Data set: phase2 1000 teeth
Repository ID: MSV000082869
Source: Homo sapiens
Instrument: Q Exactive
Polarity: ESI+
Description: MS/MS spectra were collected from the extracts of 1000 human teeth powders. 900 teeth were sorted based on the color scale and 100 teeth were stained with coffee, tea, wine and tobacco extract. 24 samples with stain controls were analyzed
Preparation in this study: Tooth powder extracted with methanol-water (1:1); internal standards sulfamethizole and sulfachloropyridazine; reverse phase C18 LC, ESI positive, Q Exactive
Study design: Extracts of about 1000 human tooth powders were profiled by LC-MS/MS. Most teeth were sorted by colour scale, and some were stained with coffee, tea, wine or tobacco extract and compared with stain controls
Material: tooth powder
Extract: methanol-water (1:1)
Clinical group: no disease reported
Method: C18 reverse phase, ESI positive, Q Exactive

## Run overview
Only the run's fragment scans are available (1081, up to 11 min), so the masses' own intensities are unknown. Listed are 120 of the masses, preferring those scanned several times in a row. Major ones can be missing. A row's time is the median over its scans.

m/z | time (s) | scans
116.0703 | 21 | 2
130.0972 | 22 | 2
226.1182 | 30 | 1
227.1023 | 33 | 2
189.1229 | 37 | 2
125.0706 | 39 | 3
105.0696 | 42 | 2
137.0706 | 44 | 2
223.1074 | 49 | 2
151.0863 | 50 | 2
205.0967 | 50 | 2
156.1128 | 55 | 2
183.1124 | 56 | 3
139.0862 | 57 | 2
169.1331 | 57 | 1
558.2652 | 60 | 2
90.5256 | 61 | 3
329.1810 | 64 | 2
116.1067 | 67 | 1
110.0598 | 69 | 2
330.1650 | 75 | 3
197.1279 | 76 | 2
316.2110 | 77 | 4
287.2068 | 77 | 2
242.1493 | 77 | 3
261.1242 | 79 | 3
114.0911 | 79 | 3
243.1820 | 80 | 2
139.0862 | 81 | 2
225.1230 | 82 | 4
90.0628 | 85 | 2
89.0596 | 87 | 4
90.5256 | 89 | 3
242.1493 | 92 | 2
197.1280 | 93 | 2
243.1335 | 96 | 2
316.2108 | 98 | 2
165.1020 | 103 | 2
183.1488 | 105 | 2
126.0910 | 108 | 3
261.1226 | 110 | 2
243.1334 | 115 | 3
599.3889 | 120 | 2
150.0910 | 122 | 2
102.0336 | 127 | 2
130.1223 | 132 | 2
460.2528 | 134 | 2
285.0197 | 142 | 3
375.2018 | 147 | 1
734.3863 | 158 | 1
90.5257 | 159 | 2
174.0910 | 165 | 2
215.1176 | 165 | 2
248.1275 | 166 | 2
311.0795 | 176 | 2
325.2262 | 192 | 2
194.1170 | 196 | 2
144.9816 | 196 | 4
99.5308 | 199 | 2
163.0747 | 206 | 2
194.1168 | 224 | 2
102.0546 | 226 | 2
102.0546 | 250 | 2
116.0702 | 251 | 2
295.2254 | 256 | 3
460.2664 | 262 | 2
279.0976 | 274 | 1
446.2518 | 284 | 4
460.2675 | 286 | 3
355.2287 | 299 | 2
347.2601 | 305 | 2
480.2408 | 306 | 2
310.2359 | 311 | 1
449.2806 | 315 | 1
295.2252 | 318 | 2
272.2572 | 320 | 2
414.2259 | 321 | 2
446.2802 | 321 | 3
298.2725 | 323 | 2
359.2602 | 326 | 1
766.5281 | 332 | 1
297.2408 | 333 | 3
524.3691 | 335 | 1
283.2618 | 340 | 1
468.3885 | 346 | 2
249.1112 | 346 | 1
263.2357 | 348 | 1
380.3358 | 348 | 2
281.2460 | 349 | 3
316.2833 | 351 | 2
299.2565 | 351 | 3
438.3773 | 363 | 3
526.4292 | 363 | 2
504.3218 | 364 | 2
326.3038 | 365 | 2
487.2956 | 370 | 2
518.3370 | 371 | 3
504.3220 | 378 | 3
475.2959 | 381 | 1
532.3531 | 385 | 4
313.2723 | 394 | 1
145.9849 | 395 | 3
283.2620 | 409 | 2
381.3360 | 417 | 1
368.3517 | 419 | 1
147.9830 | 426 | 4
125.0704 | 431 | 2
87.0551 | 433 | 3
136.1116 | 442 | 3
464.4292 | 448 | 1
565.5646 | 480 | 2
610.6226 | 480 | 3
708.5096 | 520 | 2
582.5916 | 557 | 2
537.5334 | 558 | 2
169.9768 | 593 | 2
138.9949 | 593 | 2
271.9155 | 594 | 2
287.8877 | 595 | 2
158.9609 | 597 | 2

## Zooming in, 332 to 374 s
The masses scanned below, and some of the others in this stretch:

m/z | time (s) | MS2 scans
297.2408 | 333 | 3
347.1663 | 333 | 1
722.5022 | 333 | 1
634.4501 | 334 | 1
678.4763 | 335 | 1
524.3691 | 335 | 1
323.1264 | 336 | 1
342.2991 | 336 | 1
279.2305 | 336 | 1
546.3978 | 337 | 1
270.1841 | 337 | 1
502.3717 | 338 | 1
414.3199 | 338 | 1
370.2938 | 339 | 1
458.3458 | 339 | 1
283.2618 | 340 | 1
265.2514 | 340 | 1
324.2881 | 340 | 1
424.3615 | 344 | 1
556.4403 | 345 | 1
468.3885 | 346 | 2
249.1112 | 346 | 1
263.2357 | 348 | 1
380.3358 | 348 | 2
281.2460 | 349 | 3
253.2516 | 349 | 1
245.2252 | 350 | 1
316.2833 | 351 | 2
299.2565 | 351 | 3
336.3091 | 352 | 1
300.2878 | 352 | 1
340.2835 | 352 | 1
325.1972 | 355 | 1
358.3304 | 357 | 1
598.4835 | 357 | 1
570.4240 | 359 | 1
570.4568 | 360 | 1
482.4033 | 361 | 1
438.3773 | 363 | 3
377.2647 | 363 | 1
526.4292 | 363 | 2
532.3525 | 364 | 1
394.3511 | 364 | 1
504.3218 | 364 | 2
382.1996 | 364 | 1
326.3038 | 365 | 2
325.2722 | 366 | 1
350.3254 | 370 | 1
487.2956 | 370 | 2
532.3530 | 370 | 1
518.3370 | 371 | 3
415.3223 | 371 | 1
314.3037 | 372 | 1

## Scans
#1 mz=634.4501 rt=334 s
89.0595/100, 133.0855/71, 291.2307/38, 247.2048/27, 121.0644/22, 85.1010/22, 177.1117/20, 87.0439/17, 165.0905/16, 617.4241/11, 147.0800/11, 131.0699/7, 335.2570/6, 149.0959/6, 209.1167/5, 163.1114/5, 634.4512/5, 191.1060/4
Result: [M+NH4]+ of Nonoxynol-9 (C33H60O10); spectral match. CCCCCCCCCc1ccc(OCCOCCOCCOCCOCCOCCOCCOCCOCCO)cc1.
Assigned peaks:
- 85.1010 = C6H13+ (*CCCCCC)
- 87.0439 = C4H7O2+
- 89.0595 = C4H9O2+ (*CCOCCO)
- 121.0644 = C8H9O+
- 131.0699 = C6H11O3+
- 133.0855 = C6H13O3+ (*CCOCCOCCO)
- 147.0800 = C10H11O+
- 149.0959 = C10H13O+
- 163.1114 = C11H15O+
- 165.0905 = C10H13O2+
- 177.1117 = C8H17O4+ (*CCOCCOCCOCCO)
- 191.1060 = C12H15O2+
- 209.1167 = C12H17O3+
- 247.2048 = C17H27O+ (*CCOc1ccc(CCCCCCCCC)cc1)
- 291.2307 = C19H31O2+ (*CCOCCOc1ccc(CCCCCCCCC)cc1)
- 335.2570 = C21H35O3+ (*CCOCCOCCOc1ccc(CCCCCCCCC)cc1)
- 617.4241 = C33H61O10+
- 634.4512 = precursor

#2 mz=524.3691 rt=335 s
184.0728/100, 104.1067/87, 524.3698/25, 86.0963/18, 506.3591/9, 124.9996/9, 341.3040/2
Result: Lipid: LPC 18:0 (C26H54NO7P, [M+H]+).
Assigned peaks:
- 86.0963 = C5H12N+
- 104.1067 = C5H14NO+
- 124.9996 = C2H6O4P+
- 184.0728 = C5H15NO4P+
- 506.3591 = C26H53NO6P+
- 524.3698 = precursor

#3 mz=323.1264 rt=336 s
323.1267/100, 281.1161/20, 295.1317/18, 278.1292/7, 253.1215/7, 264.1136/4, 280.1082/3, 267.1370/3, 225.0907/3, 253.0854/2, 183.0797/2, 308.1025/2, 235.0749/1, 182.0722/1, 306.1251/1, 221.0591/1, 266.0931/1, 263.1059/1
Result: The ion is C20H19O4+. Confidence 0.99.
Assigned peaks:
- 183.0797 = C13H11O+
- 221.0591 = C15H9O2+
- 225.0907 = C15H13O2+
- 235.0749 = C16H11O2+
- 253.0854 = C16H13O3+
- 253.1215 = C17H17O2+
- 263.1059 = C18H15O2+
- 264.1136 = C18H16O2+•
- 267.1370 = C18H19O2+
- 278.1292 = C19H18O2+•
- 280.1082 = C18H16O3+•
- 281.1161 = C18H17O3+
- 295.1317 = C19H19O3+
- 323.1267 = precursor

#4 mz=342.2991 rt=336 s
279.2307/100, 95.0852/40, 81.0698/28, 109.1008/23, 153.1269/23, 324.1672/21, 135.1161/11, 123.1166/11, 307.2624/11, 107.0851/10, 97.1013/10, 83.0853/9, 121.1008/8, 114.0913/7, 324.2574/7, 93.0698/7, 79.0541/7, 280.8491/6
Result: Ion C20H40NO3+, likely [M+NH4]+ of C20H36O3; structure open. Confidence 0.85.
Assigned peaks:
- 79.0541 = C6H7+
- 81.0698 = C6H9+
- 83.0853 = C6H11+
- 93.0698 = C7H9+
- 95.0852 = C7H11+
- 97.1013 = C7H13+
- 107.0851 = C8H11+
- 109.1008 = C8H13+
- 121.1008 = C9H13+
- 123.1166 = C9H15+
- 135.1161 = C10H15+
- 153.1269 = C10H17O+
- 279.2307 = C18H31O2+
- 307.2624 = C20H35O2+

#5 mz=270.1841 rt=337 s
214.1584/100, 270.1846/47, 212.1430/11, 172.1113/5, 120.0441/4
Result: Ion C18H24NO+, likely [M+H]+ of C18H23NO; structure open. Confidence 0.88. Likely class: Indoles and derivatives.
Assigned peaks:
- 120.0441 = C7H6NO+
- 172.1113 = C12H14N+
- 212.1430 = C15H18N+
- 214.1584 = C15H20N+
- 270.1846 = precursor

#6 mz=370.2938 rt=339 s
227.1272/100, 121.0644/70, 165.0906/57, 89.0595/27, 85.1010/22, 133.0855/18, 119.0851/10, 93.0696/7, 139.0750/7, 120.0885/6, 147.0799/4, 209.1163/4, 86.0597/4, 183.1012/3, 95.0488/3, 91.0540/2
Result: Ion C21H40NO4+, likely [M+NH4]+ of C21H36O4; structure open. Confidence 0.99.
Assigned peaks:
- 85.1010 = C6H13+
- 93.0696 = C7H9+
- 119.0851 = C9H11+
- 121.0644 = C8H9O+
- 139.0750 = C8H11O2+
- 165.0906 = C10H13O2+
- 227.1272 = C12H19O4+
Ranked candidates for C21H36O4 [M+NH4]+:
- CCCCCCC(C)(C)c1ccc(OCCOCCOCCO)cc1: 0.29
- something else: 0.71

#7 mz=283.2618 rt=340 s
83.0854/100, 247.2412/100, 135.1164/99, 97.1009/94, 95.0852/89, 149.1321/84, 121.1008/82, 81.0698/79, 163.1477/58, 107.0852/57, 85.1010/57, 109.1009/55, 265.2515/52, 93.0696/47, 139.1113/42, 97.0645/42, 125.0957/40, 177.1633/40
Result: The ion is C18H35O2+. Confidence 1.00.
Assigned peaks:
- 81.0698 = C6H9+
- 83.0854 = C6H11+
- 85.1010 = C6H13+
- 93.0696 = C7H9+
- 95.0852 = C7H11+
- 97.0645 = C6H9O+
- 97.1009 = C7H13+
- 107.0852 = C8H11+
- 109.1009 = C8H13+
- 121.1008 = C9H13+
- 125.0957 = C8H13O+
- 135.1164 = C10H15+
- 139.1113 = C9H15O+
- 149.1321 = C11H17+
- 247.2412 = C18H31+
- 265.2515 = C18H33O+

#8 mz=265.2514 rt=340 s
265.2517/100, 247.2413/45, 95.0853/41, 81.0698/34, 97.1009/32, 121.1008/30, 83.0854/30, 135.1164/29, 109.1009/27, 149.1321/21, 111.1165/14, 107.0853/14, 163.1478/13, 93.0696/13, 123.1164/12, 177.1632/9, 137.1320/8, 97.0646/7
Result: The ion is C18H33O+. Confidence 1.00. Likely class: Fatty Acyls.
Assigned peaks:
- 81.0698 = C6H9+
- 83.0854 = C6H11+
- 93.0696 = C7H9+
- 95.0853 = C7H11+
- 97.0646 = C6H9O+
- 97.1009 = C7H13+
- 107.0853 = C8H11+
- 109.1009 = C8H13+
- 111.1165 = C8H15+
- 121.1008 = C9H13+
- 123.1164 = C9H15+
- 135.1164 = C10H15+
- 137.1320 = C10H17+
- 149.1321 = C11H17+
- 163.1478 = C12H19+
- 177.1632 = C13H21+
- 247.2413 = C18H31+
- 265.2517 = precursor

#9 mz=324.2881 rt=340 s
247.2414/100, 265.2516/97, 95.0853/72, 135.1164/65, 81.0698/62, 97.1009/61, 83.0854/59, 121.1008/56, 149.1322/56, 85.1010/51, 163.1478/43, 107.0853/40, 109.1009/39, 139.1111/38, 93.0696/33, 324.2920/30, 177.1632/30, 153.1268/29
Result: The ion is C20H38NO2+. Confidence 0.98.
Assigned peaks:
- 81.0698 = C6H9+
- 83.0854 = C6H11+
- 85.1010 = C6H13+
- 93.0696 = C7H9+
- 95.0853 = C7H11+
- 97.1009 = C7H13+
- 107.0853 = C8H11+
- 109.1009 = C8H13+
- 121.1008 = C9H13+
- 135.1164 = C10H15+
- 139.1111 = C9H15O+
- 149.1322 = C11H17+
- 153.1268 = C10H17O+
- 163.1478 = C12H19+
- 177.1632 = C13H21+
- 247.2414 = C18H31+
- 265.2516 = C18H33O+
- 324.2920 = precursor

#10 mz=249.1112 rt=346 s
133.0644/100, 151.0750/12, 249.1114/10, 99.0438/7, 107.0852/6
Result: The ion is C14H17O4+. Confidence 1.00.
Assigned peaks:
- 99.0438 = C5H7O2+
- 107.0852 = C8H11+
- 133.0644 = C9H9O+
- 151.0750 = C9H11O2+
- 249.1114 = precursor

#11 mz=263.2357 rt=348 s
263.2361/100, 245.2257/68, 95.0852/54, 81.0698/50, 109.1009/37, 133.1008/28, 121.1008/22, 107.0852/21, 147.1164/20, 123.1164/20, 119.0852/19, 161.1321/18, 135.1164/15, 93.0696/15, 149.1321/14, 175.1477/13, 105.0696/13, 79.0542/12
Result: The ion is C18H31O+. Confidence 1.00. Likely class: Fatty Acyls.
Assigned peaks:
- 79.0542 = C6H7+
- 81.0698 = C6H9+
- 93.0696 = C7H9+
- 95.0852 = C7H11+
- 105.0696 = C8H9+
- 107.0852 = C8H11+
- 109.1009 = C8H13+
- 119.0852 = C9H11+
- 121.1008 = C9H13+
- 123.1164 = C9H15+
- 133.1008 = C10H13+
- 135.1164 = C10H15+
- 147.1164 = C11H15+
- 149.1321 = C11H17+
- 161.1321 = C12H17+
- 175.1477 = C13H19+
- 245.2257 = C18H29+
- 263.2361 = precursor

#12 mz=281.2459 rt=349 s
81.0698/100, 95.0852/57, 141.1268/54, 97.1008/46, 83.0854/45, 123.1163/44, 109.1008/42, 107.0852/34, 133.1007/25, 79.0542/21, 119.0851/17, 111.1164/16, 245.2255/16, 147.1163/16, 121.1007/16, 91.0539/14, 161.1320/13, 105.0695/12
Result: The ion is C18H33O2+. Confidence 1.00.
Assigned peaks:
- 79.0542 = C6H7+
- 81.0698 = C6H9+
- 83.0854 = C6H11+
- 91.0539 = C7H7+
- 95.0852 = C7H11+
- 97.1008 = C7H13+
- 105.0695 = C8H9+
- 107.0852 = C8H11+
- 109.1008 = C8H13+
- 111.1164 = C8H15+
- 119.0851 = C9H11+
- 121.1007 = C9H13+
- 123.1163 = C9H15+
- 133.1007 = C10H13+
- 141.1268 = C9H17O+
- 147.1163 = C11H15+
- 245.2255 = C18H29+

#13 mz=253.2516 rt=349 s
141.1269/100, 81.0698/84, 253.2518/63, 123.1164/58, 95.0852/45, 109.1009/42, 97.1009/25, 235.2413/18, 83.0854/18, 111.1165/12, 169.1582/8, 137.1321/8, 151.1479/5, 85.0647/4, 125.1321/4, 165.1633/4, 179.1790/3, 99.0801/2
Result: The ion is C17H33O+. Confidence 1.00.
Assigned peaks:
- 81.0698 = C6H9+
- 83.0854 = C6H11+
- 95.0852 = C7H11+
- 97.1009 = C7H13+
- 109.1009 = C8H13+
- 111.1165 = C8H15+
- 123.1164 = C9H15+
- 137.1321 = C10H17+
- 141.1269 = C9H17O+
- 151.1479 = C11H19+
- 169.1582 = C11H21O+
- 235.2413 = C17H31+
- 253.2518 = precursor

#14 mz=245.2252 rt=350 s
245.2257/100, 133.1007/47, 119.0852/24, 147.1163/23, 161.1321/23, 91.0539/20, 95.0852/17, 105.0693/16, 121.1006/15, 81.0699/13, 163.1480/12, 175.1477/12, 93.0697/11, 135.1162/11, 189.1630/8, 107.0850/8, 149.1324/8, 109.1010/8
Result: The ion is C18H29+. Confidence 1.00.
Assigned peaks:
- 81.0699 = C6H9+
- 91.0539 = C7H7+
- 93.0697 = C7H9+
- 95.0852 = C7H11+
- 105.0693 = C8H9+
- 107.0850 = C8H11+
- 109.1010 = C8H13+
- 119.0852 = C9H11+
- 121.1006 = C9H13+
- 133.1007 = C10H13+
- 135.1162 = C10H15+
- 147.1163 = C11H15+
- 149.1324 = C11H17+
- 161.1321 = C12H17+
- 163.1480 = C12H19+
- 175.1477 = C13H19+
- 189.1630 = C14H21+
- 245.2257 = precursor

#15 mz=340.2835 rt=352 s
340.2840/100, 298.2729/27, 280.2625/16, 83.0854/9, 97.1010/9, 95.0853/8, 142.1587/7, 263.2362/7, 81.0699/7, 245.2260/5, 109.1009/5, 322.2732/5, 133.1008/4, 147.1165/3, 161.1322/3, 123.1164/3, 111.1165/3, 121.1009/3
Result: The ion is C20H38NO3+. Confidence 1.00.
Assigned peaks:
- 81.0699 = C6H9+
- 83.0854 = C6H11+
- 95.0853 = C7H11+
- 97.1010 = C7H13+
- 109.1009 = C8H13+
- 111.1165 = C8H15+
- 121.1009 = C9H13+
- 123.1164 = C9H15+
- 133.1008 = C10H13+
- 142.1587 = C9H20N+
- 147.1165 = C11H15+
- 161.1322 = C12H17+
- 245.2260 = C18H29+
- 263.2362 = C18H31O+
- 280.2625 = C18H34NO+
- 298.2729 = C18H36NO2+
- 322.2732 = C20H36NO2+
- 340.2840 = precursor

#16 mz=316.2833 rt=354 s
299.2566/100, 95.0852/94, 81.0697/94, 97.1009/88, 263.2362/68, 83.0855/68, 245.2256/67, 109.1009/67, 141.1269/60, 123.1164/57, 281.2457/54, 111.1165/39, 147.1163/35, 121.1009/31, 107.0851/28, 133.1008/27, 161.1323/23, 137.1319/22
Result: The ion is C18H38NO3+. Confidence 1.00.
Assigned peaks:
- 81.0697 = C6H9+
- 83.0855 = C6H11+
- 95.0852 = C7H11+
- 97.1009 = C7H13+
- 107.0851 = C8H11+
- 109.1009 = C8H13+
- 111.1165 = C8H15+
- 121.1009 = C9H13+
- 123.1164 = C9H15+
- 133.1008 = C10H13+
- 137.1319 = C10H17+
- 141.1269 = C9H17O+
- 147.1163 = C11H15+
- 161.1323 = C12H17+
- 245.2256 = C18H29+
- 263.2362 = C18H31O+
- 281.2457 = C18H33O2+
- 299.2566 = C18H35O3+

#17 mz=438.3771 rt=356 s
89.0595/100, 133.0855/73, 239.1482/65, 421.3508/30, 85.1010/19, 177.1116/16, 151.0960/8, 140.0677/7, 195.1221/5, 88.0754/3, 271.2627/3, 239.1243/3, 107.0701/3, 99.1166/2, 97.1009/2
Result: Ion C23H52NO6+, likely [M+NH4]+ of C23H48O6; structure open. Confidence 0.98.
Assigned peaks:
- 85.1010 = C6H13+
- 151.0960 = C6H15O4+
- 195.1221 = C8H19O5+
- 239.1482 = C10H23O6+
- 421.3508 = C23H49O6+

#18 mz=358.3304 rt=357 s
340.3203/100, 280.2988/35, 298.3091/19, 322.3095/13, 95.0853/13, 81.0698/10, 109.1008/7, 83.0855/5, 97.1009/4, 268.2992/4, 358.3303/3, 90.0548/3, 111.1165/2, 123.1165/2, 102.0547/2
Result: Lipid Cer 21:0;O2 (C21H43NO3, [M+H]+); chains and positions are not fixed. Confidence 0.94.
Assigned peaks:
- 81.0698 = C6H9+
- 83.0855 = C6H11+
- 95.0853 = C7H11+
- 97.1009 = C7H13+
- 109.1008 = C8H13+
- 280.2988 = C19H38N+
- 298.3091 = C19H40NO+
- 322.3095 = C21H40NO+
- 340.3203 = C21H42NO2+
- 358.3303 = precursor

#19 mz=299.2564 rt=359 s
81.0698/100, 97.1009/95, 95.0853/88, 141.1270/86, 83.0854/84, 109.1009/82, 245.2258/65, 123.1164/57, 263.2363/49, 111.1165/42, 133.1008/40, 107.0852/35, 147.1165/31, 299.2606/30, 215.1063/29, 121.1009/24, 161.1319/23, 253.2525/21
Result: The ion is C18H35O3+. Confidence 1.00.
Assigned peaks:
- 81.0698 = C6H9+
- 83.0854 = C6H11+
- 95.0853 = C7H11+
- 97.1009 = C7H13+
- 107.0852 = C8H11+
- 109.1009 = C8H13+
- 111.1165 = C8H15+
- 121.1009 = C9H13+
- 123.1164 = C9H15+
- 133.1008 = C10H13+
- 141.1270 = C9H17O+
- 147.1165 = C11H15+
- 161.1319 = C12H17+
- 245.2258 = C18H29+
- 253.2525 = C17H33O+
- 263.2363 = C18H31O+
- 299.2606 = precursor

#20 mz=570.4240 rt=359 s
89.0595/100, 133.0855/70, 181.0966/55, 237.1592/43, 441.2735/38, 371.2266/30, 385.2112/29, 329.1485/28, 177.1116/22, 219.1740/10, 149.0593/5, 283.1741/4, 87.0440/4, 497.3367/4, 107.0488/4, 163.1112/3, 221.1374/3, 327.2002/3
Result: [M+NH4]+ of C34H52N2O4: Antioxidant 1024, CC(C)(C)c1cc(CCC(=O)NNC(=O)CCc2cc(C(C)(C)C)c(O)c(C(C)(C)C)c2)cc(C(C)(C)C)c1O. Confidence 0.92.
Assigned peaks:
- 149.0593 = C9H9O2+
- 181.0966 = C9H13N2O2+
- 219.1740 = C15H23O+ (*Cc1cc(C(C)(C)C)c(O)c(C(C)(C)C)c1)
- 237.1592 = C13H21N2O2+
- 329.1485 = C18H21N2O4+
- 385.2112 = C22H29N2O4+
- 441.2735 = C26H37N2O4+
Ranked candidates for C34H52N2O4 [M+NH4]+:
- Antioxidant 1024, CC(C)(C)c1cc(CCC(=O)NNC(=O)CCc2cc(C(C)(C)C)c(O)c(C(C)(C)C)c2)cc(C(C)(C)C)c1O: 0.92
- something else: 0.08

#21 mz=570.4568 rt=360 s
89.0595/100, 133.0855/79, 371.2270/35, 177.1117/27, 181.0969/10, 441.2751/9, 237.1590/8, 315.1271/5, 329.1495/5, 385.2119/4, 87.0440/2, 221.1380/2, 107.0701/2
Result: Ion C29H64NO9+, likely [M+NH4]+ of C29H60O9; structure open. Confidence 0.94.
Assigned peaks:
- 89.0595 = C4H9O2+
- 133.0855 = C6H13O3+
- 177.1117 = C8H17O4+
- 371.2270 = C16H35O9+
Ranked candidates for C29H60O9 [M+NH4]+:
- CCCCCCCCCCCC(C)OCCOCCOCCOCCOCCOCCOCCOCCO: 0.26
- CCCCCCCCCCCCCOCCOCCOCCOCCOCCOCCOCCOCCO: 0.14
- CCCCCCCCCCC(CC)OCCOCCOCCOCCOCCOCCOCCOCCO (in silico): 0.04
- CCCCCCC(CCCCCC)OCCOCCOCCOCCOCCOCCOCCOCCO (in silico): 0.03
- something else: 0.53

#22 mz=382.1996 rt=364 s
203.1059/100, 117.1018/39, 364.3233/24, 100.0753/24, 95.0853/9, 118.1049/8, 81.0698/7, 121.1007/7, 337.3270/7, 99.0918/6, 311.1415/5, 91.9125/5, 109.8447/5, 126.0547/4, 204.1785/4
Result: Best ion formula, uncertain: C23H28NO4+. Confidence 0.79.
Assigned peaks:
- 81.0698 = C6H9+
- 95.0853 = C7H11+
- 100.0753 = C5H10NO+
- 121.1007 = C9H13+
- 126.0547 = C6H8NO2+
- 203.1059 = C13H15O2+
- 311.1415 = C23H19O+

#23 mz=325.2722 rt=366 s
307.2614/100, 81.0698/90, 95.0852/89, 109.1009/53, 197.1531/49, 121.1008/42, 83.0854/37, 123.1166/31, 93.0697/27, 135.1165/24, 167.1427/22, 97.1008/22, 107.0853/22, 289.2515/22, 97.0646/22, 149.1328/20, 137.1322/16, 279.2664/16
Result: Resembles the [M+H]+ spectrum of FA 20:2 (m/z 309.2788); the precursor differs by +O. That gives C20H36O3 ([M+H]+). Most simply an extra oxygen (hydroxylated or oxidized form), position undetermined. The formula is firmer than the structure.
Assigned peaks:
- 81.0698 = C6H9+
- 83.0854 = C6H11+
- 93.0697 = C7H9+
- 95.0852 = C7H11+
- 97.0646 = C6H9O+
- 97.1008 = C7H13+
- 107.0853 = C8H11+
- 109.1009 = C8H13+
- 121.1008 = C9H13+
- 123.1166 = C9H15+
- 135.1165 = C10H15+
- 137.1322 = C10H17+
- 149.1328 = C11H17+
- 167.1427 = C11H19O+
- 289.2515 = C20H33O+
- 307.2614 = C20H35O2+

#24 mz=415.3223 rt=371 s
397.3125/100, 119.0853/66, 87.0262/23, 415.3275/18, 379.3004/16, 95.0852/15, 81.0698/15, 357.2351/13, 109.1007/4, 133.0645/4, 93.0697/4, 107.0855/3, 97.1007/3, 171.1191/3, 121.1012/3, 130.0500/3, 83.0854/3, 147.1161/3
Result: The ion is C27H43O3+.

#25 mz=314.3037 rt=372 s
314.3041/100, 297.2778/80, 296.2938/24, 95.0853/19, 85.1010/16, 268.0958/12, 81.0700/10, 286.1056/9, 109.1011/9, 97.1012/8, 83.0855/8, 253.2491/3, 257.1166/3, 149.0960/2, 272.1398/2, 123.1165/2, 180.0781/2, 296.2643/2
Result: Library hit: Heptadecanoyl Ethanolamide; C19H39NO2; [M+H]+; CCCCCCCCCCCCCCCCC(=O)NCCO. In shorthand, NAE 17:0. Chain, branch and double-bond positions are not determined.
Assigned peaks:
- 81.0700 = C6H9+
- 83.0855 = C6H11+
- 85.1010 = C6H13+
- 95.0853 = C7H11+
- 97.1012 = C7H13+
- 109.1011 = C8H13+
- 123.1165 = C9H15+
- 296.2938 = C19H38NO+
- 297.2778 = C19H37O2+
- 314.3041 = precursor

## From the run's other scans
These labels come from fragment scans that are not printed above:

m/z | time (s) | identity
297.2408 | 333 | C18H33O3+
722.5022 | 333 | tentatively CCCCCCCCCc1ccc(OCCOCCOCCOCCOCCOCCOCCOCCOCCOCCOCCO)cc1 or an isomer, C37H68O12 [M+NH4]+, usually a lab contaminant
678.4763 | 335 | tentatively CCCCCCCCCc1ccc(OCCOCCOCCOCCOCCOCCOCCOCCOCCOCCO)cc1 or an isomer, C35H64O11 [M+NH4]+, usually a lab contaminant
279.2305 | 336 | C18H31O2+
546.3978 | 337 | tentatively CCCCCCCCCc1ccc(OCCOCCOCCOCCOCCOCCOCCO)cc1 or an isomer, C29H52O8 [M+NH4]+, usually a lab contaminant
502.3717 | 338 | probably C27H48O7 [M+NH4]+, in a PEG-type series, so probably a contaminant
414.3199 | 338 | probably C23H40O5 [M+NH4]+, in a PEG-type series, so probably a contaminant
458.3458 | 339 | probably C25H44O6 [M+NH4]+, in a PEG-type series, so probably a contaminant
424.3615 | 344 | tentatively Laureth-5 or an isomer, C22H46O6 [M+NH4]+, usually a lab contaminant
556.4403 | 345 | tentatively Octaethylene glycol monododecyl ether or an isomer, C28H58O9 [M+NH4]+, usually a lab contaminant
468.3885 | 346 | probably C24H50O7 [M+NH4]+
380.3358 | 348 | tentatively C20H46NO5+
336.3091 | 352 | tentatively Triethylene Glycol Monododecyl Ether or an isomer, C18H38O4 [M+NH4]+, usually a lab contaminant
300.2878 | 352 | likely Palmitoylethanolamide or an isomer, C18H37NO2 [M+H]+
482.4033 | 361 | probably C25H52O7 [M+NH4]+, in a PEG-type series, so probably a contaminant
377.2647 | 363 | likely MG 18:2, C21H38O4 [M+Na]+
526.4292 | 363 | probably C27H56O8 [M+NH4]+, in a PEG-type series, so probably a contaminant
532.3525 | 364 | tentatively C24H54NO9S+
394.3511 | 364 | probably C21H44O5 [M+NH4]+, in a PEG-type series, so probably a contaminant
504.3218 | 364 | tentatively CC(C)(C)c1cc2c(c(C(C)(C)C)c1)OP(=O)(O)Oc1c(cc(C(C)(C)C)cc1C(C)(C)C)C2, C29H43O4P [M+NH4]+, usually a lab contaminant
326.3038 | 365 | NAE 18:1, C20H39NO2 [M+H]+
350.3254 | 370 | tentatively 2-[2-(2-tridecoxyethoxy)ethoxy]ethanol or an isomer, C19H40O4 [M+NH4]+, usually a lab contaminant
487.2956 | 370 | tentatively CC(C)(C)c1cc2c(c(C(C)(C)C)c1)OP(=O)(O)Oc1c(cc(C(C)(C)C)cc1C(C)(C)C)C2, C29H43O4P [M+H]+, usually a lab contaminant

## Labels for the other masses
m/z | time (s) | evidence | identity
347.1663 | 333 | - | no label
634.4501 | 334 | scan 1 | putatively Nonoxynol-9, C33H60O10 [M+NH4]+, usually a lab contaminant
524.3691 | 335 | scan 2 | LPC 18:0, C26H54NO7P [M+H]+
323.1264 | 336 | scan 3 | C20H19O4+
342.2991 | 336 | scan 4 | probably C20H36O3 [M+NH4]+
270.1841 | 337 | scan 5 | probably C18H23NO [M+H]+
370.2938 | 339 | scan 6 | probably C21H36O4 [M+NH4]+, in a PEG-type series, so probably a contaminant
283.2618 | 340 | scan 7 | C18H35O2+
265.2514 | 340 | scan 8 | C18H33O+
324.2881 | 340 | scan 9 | C20H38NO2+
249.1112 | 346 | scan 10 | C14H17O4+
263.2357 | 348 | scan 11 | C18H31O+
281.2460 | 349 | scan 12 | C18H33O2+
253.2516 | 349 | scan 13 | C17H33O+
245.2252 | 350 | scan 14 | C18H29+
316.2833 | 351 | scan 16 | C18H38NO3+
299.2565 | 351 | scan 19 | C18H35O3+
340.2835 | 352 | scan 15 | C20H38NO3+
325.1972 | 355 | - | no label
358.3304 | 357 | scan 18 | Cer 21:0;O2, C21H43NO3 [M+H]+
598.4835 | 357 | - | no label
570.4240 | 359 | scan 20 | Antioxidant 1024, C34H52N2O4 [M+NH4]+, usually a lab contaminant
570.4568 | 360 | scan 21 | probably C29H60O9 [M+NH4]+, in a PEG-type series, so probably a contaminant
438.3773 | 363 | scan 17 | probably C23H48O6 [M+NH4]+, in a PEG-type series, so probably a contaminant
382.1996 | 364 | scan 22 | tentatively C23H28NO4+
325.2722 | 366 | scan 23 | probably C20H36O3 [M+H]+
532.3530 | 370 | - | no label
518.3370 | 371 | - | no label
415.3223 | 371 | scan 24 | probably C27H43O3+
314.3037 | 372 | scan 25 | putatively Heptadecanoyl Ethanolamide or an isomer, C19H39NO2 [M+H]+